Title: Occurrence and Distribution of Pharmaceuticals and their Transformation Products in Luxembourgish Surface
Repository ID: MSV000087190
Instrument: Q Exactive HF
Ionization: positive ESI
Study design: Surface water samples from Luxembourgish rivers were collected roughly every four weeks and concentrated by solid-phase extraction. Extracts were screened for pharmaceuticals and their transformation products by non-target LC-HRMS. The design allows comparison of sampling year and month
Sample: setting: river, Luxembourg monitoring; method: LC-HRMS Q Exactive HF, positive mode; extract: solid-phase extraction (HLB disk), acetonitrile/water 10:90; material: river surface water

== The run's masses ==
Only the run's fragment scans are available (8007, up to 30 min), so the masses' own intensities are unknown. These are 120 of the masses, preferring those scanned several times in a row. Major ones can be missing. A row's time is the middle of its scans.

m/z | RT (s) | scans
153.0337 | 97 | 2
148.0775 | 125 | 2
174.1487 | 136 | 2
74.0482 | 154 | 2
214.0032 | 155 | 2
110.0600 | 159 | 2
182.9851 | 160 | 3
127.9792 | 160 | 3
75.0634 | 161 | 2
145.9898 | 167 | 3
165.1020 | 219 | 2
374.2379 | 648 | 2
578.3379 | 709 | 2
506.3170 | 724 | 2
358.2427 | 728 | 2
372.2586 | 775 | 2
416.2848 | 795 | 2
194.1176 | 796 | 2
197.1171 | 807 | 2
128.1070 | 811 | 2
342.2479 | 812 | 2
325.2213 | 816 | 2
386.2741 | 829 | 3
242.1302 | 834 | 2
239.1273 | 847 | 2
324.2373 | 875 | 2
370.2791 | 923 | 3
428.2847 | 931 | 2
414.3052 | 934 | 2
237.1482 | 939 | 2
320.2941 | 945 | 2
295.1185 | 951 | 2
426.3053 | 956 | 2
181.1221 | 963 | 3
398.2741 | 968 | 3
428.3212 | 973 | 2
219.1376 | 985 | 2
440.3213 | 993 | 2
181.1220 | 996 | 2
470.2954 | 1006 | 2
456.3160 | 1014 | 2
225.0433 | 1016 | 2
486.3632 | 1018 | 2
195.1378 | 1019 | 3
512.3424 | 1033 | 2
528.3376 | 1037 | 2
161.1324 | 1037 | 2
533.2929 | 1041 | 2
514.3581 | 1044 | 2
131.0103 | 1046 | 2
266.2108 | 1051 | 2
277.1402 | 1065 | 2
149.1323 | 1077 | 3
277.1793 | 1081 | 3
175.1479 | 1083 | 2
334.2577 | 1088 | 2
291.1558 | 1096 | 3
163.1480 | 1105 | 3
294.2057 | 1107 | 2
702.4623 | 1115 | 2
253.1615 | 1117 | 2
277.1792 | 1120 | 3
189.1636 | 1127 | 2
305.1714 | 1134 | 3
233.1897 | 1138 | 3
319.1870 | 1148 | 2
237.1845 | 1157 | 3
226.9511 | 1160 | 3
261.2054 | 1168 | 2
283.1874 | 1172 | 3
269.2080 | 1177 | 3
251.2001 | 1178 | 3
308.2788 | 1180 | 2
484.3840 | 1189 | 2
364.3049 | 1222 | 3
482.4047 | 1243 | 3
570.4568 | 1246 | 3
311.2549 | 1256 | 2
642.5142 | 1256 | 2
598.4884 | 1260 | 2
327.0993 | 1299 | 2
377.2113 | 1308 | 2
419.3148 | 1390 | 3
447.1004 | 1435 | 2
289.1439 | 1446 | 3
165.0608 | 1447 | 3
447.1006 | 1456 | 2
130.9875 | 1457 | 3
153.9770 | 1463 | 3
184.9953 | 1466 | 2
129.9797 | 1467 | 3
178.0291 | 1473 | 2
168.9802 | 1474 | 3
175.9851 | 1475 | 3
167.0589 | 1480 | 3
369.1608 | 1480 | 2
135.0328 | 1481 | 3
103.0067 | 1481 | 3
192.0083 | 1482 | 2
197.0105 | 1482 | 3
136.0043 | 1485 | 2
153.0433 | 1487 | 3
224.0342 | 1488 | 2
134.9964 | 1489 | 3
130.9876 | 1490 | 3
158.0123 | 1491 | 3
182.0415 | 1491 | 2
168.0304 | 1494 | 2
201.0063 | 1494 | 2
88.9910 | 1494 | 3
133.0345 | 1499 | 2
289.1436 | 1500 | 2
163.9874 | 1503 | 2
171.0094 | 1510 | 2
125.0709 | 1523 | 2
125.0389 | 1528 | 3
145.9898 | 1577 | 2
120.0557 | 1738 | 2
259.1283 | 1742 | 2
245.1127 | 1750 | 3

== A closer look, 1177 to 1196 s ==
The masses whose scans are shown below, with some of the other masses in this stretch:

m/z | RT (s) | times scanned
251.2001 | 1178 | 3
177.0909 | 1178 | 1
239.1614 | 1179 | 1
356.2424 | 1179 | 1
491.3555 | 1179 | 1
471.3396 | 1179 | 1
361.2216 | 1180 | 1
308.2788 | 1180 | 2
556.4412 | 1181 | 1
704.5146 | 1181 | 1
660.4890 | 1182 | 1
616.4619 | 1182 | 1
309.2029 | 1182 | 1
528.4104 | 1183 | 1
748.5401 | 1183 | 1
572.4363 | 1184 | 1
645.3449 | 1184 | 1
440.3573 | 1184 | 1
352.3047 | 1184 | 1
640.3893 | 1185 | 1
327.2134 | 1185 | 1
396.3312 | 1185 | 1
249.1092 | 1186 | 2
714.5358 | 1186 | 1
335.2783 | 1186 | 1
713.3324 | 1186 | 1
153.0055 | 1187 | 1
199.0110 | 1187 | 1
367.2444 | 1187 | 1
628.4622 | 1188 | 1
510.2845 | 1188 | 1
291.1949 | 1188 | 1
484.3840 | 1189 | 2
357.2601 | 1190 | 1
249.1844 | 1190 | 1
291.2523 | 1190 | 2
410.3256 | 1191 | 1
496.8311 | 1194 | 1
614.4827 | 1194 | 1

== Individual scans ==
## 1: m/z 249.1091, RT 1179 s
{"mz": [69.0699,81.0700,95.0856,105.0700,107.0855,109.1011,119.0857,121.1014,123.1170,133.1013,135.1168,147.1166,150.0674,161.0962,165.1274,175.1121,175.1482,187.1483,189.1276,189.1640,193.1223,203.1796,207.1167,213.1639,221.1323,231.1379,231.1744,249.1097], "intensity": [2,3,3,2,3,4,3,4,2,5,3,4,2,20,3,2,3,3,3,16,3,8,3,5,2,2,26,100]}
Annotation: Small ions: 147.1166 C11H15+, 135.1168 C10H15+, 133.1013 C10H13+, 123.1170 C9H15+, 121.1014 C9H13+, 119.0857 C9H11+, 109.1011 C8H13+, 107.0855 C8H11+, 105.0700 C8H9+, 95.0856 C7H11+, 81.0700 C6H9+, 69.0699 C5H9+.

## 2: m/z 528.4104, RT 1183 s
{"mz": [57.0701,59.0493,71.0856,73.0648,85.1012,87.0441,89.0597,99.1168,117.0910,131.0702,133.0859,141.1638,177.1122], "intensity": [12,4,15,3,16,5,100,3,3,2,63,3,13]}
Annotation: [M+NH4]+ of C26H54O9; probably CCCCCCCCCCOCCOCCOCCOCCOCCOCCOCCOCCO or a near isomer. Likely class: Organooxygen compounds.
Peak formulas, by exact mass:
  177.1122: C8H17O4+
  133.0859: C6H13O3+
  89.0597: C4H9O2+
  87.0441: C4H7O2+
  85.1012: C6H13+
  71.0856: C5H11+
  57.0701: C4H9+

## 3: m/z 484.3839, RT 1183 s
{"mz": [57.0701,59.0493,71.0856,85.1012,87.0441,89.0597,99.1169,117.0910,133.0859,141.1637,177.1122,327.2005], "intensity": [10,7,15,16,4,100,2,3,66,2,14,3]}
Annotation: [M+NH4]+ of C24H50O8; a weak lead is CCCCCCCCCCOCCOCCOCCOCCOCCOCCOCCO or something close to it.
Peak formulas, by exact mass:
  177.1122: C8H17O4+
  133.0859: C6H13O3+
  89.0597: C4H9O2+
  87.0441: C4H7O2+
  85.1012: C6H13+
  71.0856: C5H11+
  59.0493: C3H7O+
  57.0701: C4H9+

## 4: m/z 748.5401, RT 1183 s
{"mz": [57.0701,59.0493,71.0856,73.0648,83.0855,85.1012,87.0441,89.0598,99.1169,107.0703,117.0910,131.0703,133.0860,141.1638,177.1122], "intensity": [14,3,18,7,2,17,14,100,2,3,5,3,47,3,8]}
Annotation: [M+NH4]+ of C36H74O14; a weak lead is CCCCCCCCCCOCCOCCOCCOCCOCCOCCOCCOCCOCCOCCOCCOCCOCCO or something close to it. Likely class: Organooxygen compounds.
Peak formulas, by exact mass:
  177.1122: C8H17O4+
  133.0860: C6H13O3+
  117.0910: C6H13O2+
  89.0598: C4H9O2+
  87.0441: C4H7O2+
  85.1012: C6H13+
  73.0648: C4H9O+
  71.0856: C5H11+
  57.0701: C4H9+

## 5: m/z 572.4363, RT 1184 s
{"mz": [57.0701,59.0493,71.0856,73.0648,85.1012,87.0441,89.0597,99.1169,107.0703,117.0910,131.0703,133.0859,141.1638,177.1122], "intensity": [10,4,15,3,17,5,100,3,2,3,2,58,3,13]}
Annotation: [M+NH4]+ of C28H58O10; a weak lead is CCCCCCCCCCOCCOCCOCCOCCOCCOCCOCCOCCOCCO or something close to it.
Peak formulas, by exact mass:
  177.1122: C8H17O4+
  133.0859: C6H13O3+
  89.0597: C4H9O2+
  87.0441: C4H7O2+
  85.1012: C6H13+
  71.0856: C5H11+
  57.0701: C4H9+

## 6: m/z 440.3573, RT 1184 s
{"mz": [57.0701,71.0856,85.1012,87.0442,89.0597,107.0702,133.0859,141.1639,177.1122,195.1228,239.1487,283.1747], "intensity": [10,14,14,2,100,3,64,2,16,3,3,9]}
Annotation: [M+NH4]+ of C22H46O7; a weak lead is CCCCCCCCCCOCCOCCOCCOCCOCCOCCO or something close to it.
Peak formulas, by exact mass:
  283.1747: C12H27O7+
  177.1122: C8H17O4+
  133.0859: C6H13O3+
  89.0597: C4H9O2+
  85.1012: C6H13+
  71.0856: C5H11+
  57.0701: C4H9+

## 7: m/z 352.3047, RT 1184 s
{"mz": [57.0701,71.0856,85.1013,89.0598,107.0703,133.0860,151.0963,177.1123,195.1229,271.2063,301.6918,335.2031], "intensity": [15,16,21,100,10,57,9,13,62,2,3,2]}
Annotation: [M+NH4]+ of C18H38O5; a weak lead is 2-[2-[2-(2-decoxyethoxy)ethoxy]ethoxy]ethanol, CCCCCCCCCCOCCOCCOCCOCCO or something close to it. Likely class: Organooxygen compounds.
Peak formulas, by exact mass:
  195.1229: C8H19O5+
  151.0963: C6H15O4+
  107.0703: C4H11O3+
  85.1013: C6H13+
  71.0856: C5H11+
  57.0701: C4H9+

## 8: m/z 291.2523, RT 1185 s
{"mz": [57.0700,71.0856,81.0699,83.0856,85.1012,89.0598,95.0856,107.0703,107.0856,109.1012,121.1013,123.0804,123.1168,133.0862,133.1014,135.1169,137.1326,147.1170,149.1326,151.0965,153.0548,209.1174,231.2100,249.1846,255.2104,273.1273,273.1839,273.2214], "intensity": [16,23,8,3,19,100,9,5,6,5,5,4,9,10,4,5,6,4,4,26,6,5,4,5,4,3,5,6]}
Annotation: Ion C16H35O4+, likely [M+H]+ of C16H34O4; structure open. Likely class: Organooxygen compounds. A better scan would help confirm this.
Possible structures for C16H34O4 [M+H]+ (probability):
  2-[2-(2-decoxyethoxy)ethoxy]ethanol, CCCCCCCCCCOCCOCCOCCO: 0.49
  2-[2-(2-decan-2-yloxyethoxy)ethoxy]ethanol, CCCCCCCCC(C)OCCOCCOCCO: 0.03
  none of these: 0.48
Peak formulas, by exact mass:
  151.0965: C6H15O4+
  149.1326: C11H17+
  147.1170: C11H15+
  137.1326: C10H17+
  135.1169: C10H15+
  133.1014: C10H13+
  123.1168: C9H15+
  121.1013: C9H13+
  109.1012: C8H13+
  107.0856: C8H11+
  107.0703: C4H11O3+
  95.0856: C7H11+
  85.1012: C6H13+
  81.0699: C6H9+
  71.0856: C5H11+
  57.0700: C4H9+

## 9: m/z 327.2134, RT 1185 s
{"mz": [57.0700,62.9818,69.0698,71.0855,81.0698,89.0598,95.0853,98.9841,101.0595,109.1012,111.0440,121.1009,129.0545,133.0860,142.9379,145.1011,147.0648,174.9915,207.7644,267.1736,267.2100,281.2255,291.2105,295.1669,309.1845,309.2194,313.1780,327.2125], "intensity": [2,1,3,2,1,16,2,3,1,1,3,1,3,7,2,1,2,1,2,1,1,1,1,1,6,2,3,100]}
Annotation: Tentative composition C16H32NaO5+. Another ion of the same compound would help confirm this.
Peak formulas, by exact mass:
  327.2125: C16H32NaO5+ (precursor)
  147.0648: C6H11O4+
  145.1011: C11H13+
  133.0860: C6H13O3+
  129.0545: C6H9O3+
  121.1009: C9H13+
  111.0440: C6H7O2+
  109.1012: C8H13+
  101.0595: C5H9O2+
  95.0853: C7H11+
  89.0598: C4H9O2+
  81.0698: C6H9+
  71.0855: C5H11+
  69.0698: C5H9+
  57.0700: C4H9+

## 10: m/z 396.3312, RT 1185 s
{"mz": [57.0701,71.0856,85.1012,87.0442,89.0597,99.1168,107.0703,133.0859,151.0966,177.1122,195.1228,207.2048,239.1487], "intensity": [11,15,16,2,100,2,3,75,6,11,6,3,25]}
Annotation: [M+NH4]+ of C20H42O6; a weak lead is 2-[2-[2-[2-(2-decoxyethoxy)ethoxy]ethoxy]ethoxy]ethanol, CCCCCCCCCCOCCOCCOCCOCCOCCO or something close to it.
Peak formulas, by exact mass:
  239.1487: C10H23O6+
  195.1228: C8H19O5+
  177.1122: C8H17O4+
  151.0966: C6H15O4+
  133.0859: C6H13O3+
  89.0597: C4H9O2+
  85.1012: C6H13+
  71.0856: C5H11+
  57.0701: C4H9+

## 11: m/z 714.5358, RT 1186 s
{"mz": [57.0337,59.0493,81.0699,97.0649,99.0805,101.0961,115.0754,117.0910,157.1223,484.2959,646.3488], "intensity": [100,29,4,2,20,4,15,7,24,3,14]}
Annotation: Tentative composition C36H76NO12+.
Possible structures for C36H72O12 [M+NH4]+ (probability):
  C=CCOCC(C)OCC(C)OCC(C)OCC(C)OCC(C)OCC(C)OCC(C)OCC(C)OCC(C)OCC(C)OCC(C)O (in silico): 0.14
  none of these: 0.86
Peak formulas, by exact mass:
  157.1223: C9H17O2+
  117.0910: C6H13O2+
  115.0754: C6H11O2+
  99.0805: C6H11O+
  81.0699: C6H9+
  59.0493: C3H7O+
  57.0337: C3H5O+

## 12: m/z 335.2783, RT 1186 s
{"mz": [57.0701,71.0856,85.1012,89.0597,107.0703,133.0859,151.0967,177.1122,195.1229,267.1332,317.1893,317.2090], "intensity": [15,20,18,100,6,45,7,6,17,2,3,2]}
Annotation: Elutes with scan 7, and together they fit one molecule, C18H38O5, as [M+NH4]+ there and [M+H]+ here. [M+H]+ of C18H38O5; a weak lead is 2-[2-[2-(2-decoxyethoxy)ethoxy]ethoxy]ethanol, CCCCCCCCCCOCCOCCOCCOCCO or something close to it. Likely class: Organooxygen compounds.
Peak formulas, by exact mass:
  195.1229: C8H19O5+
  151.0967: C6H15O4+
  107.0703: C4H11O3+
  85.1012: C6H13+
  71.0856: C5H11+
  57.0701: C4H9+

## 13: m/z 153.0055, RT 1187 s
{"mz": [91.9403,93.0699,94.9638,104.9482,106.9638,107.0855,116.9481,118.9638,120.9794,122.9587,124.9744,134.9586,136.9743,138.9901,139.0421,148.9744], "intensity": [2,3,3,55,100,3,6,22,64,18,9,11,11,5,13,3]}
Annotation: Likely inorganic or metal-containing ion.

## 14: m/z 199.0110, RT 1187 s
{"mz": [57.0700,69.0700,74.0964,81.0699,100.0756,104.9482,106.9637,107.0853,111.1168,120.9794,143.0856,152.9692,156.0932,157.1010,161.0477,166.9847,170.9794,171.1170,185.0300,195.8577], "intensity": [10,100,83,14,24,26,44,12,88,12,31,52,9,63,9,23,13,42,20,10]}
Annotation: Probably not a sample metabolite as such: nickel adduct ion, NiC4H13O5+. A better scan would help confirm this.

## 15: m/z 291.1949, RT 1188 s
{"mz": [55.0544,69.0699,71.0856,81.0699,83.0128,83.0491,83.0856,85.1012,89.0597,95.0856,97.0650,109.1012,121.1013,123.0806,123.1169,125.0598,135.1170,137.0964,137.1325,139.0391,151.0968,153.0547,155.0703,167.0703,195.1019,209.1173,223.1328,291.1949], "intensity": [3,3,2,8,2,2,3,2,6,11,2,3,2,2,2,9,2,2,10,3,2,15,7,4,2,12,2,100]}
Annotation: The ion is C18H27O3+.
Peak formulas, by exact mass:
  291.1949: C18H27O3+ (precursor)
  223.1328: C13H19O3+
  209.1173: C12H17O3+
  195.1019: C11H15O3+
  167.0703: C9H11O3+
  155.0703: C8H11O3+
  153.0547: C8H9O3+
  139.0391: C7H7O3+
  137.1325: C10H17+
  137.0964: C9H13O+
  135.1170: C10H15+
  125.0598: C7H9O2+
  123.1169: C9H15+
  123.0806: C8H11O+
  121.1013: C9H13+
  109.1012: C8H13+
  97.0650: C6H9O+
  95.0856: C7H11+
  85.1012: C6H13+
  83.0856: C6H11+
  83.0491: C5H7O+
  83.0128: C4H3O2+
  81.0699: C6H9+
  71.0856: C5H11+
  69.0699: C5H9+
  55.0544: C4H7+

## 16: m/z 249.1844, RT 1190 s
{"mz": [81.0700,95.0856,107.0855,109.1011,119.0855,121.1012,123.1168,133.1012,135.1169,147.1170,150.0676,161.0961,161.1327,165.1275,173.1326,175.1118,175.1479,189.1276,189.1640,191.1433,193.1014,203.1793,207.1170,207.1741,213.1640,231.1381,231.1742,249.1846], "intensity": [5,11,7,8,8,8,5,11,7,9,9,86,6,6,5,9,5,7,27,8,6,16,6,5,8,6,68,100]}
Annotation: The ion is C16H25O2+.
Peak formulas, by exact mass:
  249.1846: C16H25O2+ (precursor)
  231.1742: C16H23O+
  213.1640: C16H21+
  207.1741: C14H23O+
  203.1793: C15H23+
  191.1433: C13H19O+
  189.1640: C14H21+
  189.1276: C13H17O+
  175.1479: C13H19+
  175.1118: C12H15O+
  173.1326: C13H17+
  165.1275: C11H17O+
  161.1327: C12H17+
  161.0961: C11H13O+
  147.1170: C11H15+
  135.1169: C10H15+
  133.1012: C10H13+
  123.1168: C9H15+
  121.1012: C9H13+
  119.0855: C9H11+
  109.1011: C8H13+
  107.0855: C8H11+
  95.0856: C7H11+
  81.0700: C6H9+

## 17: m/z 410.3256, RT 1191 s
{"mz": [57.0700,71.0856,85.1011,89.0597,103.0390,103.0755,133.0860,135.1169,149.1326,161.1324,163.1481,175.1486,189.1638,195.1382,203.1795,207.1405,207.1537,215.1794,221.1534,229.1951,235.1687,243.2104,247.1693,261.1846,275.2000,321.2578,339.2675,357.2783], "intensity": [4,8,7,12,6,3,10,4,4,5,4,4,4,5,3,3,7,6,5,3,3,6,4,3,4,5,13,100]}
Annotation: Hyodeoxycholic acid, CC(CCC(=O)O)C1CCC2C3CC(O)C4CC(O)CCC4(C)C3CCC12C or a close isomer (C24H40O4, [M+NH4]+). Likely class: Steroids and steroid derivatives.
Possible structures for C24H40O4 [M+NH4]+ (probability):
  Hyodeoxycholic acid, CC(CCC(=O)O)C1CCC2C3CC(O)C4CC(O)CCC4(C)C3CCC12C: 0.42
  CC(CCC(=O)O)C1CCC2C3CCC4CC(O)CCC4(C)C3C(O)CC12C: 0.08
  1beta,3alpha-Dihydroxy-5beta-cholan-24-oic Acid, CC(CCC(=O)O)C1CCC2C3CCC4CC(O)CC(O)C4(C)C3CCC12C: 0.07
  11beta,12beta-Dihydroxy-5beta-cholan-24-oic Acid, CC(CCC(=O)O)C1CCC2C3CCC4CCCCC4(C)C3C(O)C(O)C12C: 0.06
  ChenoDeoxyCholic acid, CC(CCC(=O)O)C1CCC2C3C(O)CC4CC(O)CCC4(C)C3CCC12C: 0.06
  none of these: 0.31
Peak formulas, by exact mass:
  357.2783: C24H37O2+
  339.2675: C24H35O+
  321.2578: C24H33+
  221.1534: C14H21O2+
  215.1794: C16H23+
  195.1382: C12H19O2+
  161.1324: C12H17+
  103.0390: C4H7O3+
  85.1011: C6H13+
  71.0856: C5H11+
  57.0700: C4H9+

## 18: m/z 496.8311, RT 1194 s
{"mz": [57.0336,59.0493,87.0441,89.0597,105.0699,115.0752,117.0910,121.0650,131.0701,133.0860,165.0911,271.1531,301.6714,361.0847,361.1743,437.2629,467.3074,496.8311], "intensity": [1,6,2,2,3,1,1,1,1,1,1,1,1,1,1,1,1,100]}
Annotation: Small ions: 105.0699 C8H9+, 89.0597 C4H9O2+, 87.0441 C4H7O2+, 59.0493 C3H7O+, 57.0336 C3H5O+.

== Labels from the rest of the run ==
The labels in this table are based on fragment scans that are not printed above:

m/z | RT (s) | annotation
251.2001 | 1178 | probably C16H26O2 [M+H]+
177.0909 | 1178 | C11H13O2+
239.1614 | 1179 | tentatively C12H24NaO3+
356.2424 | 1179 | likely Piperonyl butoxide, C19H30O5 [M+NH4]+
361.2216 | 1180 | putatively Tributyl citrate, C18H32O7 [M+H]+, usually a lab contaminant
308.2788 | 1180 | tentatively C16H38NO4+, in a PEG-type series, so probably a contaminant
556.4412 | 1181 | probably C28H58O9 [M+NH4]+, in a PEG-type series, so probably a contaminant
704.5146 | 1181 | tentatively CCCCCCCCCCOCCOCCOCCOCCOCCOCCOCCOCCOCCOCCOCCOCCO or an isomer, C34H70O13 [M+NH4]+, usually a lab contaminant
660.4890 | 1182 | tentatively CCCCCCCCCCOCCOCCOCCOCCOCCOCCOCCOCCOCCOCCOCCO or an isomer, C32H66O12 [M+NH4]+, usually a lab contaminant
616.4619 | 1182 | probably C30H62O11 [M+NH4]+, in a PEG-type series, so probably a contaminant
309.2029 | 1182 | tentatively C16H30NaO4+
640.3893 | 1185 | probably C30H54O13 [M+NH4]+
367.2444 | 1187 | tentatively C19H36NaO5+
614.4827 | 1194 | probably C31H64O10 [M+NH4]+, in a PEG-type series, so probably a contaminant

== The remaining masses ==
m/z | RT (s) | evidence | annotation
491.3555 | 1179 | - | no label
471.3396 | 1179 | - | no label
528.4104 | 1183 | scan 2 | likely CCCCCCCCCCOCCOCCOCCOCCOCCOCCOCCOCCO or an isomer, C26H54O9 [M+NH4]+, usually a lab contaminant
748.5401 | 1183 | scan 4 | tentatively CCCCCCCCCCOCCOCCOCCOCCOCCOCCOCCOCCOCCOCCOCCOCCOCCO or an isomer, C36H74O14 [M+NH4]+, usually a lab contaminant
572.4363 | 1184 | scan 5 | tentatively CCCCCCCCCCOCCOCCOCCOCCOCCOCCOCCOCCOCCO or an isomer, C28H58O10 [M+NH4]+, usually a lab contaminant
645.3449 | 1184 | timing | probably [M+Na]+ of the molecule that gives 640.3893 (C30H54O13)
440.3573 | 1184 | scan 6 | tentatively CCCCCCCCCCOCCOCCOCCOCCOCCOCCO or an isomer, C22H46O7 [M+NH4]+, usually a lab contaminant
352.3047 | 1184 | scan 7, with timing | probably [M+NH4]+ of the molecule that gives 335.2783 (C18H38O5), usually a lab contaminant
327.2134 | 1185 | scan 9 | tentatively C16H32NaO5+
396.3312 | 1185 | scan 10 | tentatively 2-[2-[2-[2-(2-decoxyethoxy)ethoxy]ethoxy]ethoxy]ethanol or an isomer, C20H42O6 [M+NH4]+, usually a lab contaminant
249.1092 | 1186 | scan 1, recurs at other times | no label (perhaps background, or a peak's tail)
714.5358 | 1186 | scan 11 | tentatively C36H76NO12+
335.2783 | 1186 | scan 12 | tentatively 2-[2-[2-(2-decoxyethoxy)ethoxy]ethoxy]ethanol or an isomer, C18H38O5 [M+H]+, usually a lab contaminant
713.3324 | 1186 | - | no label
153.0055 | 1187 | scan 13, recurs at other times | probably an inorganic or metal-containing ion (perhaps background, or a peak's tail)
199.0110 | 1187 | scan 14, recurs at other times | probably a nickel adduct ion (perhaps background, or a peak's tail)
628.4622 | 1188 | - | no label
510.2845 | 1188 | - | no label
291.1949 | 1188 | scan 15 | C18H27O3+
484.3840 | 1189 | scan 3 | tentatively CCCCCCCCCCOCCOCCOCCOCCOCCOCCOCCO or an isomer, C24H50O8 [M+NH4]+, usually a lab contaminant
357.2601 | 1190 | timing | probably [M+Na]+ of the molecule that gives 335.2783 (C18H38O5), usually a lab contaminant
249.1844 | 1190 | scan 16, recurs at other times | C16H25O2+ (perhaps background, or a peak's tail)
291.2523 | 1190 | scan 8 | probably C16H34O4 [M+H]+
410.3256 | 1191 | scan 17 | Hyodeoxycholic acid or an isomer, C24H40O4 [M+NH4]+
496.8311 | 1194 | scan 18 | no label

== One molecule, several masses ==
- At 1185 s, 2 masses probably come from one molecule, C30H54O13: 640.3893 [M+NH4]+ and 645.3449 [M+Na]+.
- At 1186 s, 3 masses probably come from one molecule, tentatively 2-[2-[2-(2-decoxyethoxy)ethoxy]ethoxy]ethanol or an isomer (C18H38O5), usually a lab contaminant: 335.2783 [M+H]+, 357.2601 [M+Na]+ and 352.3047 [M+NH4]+.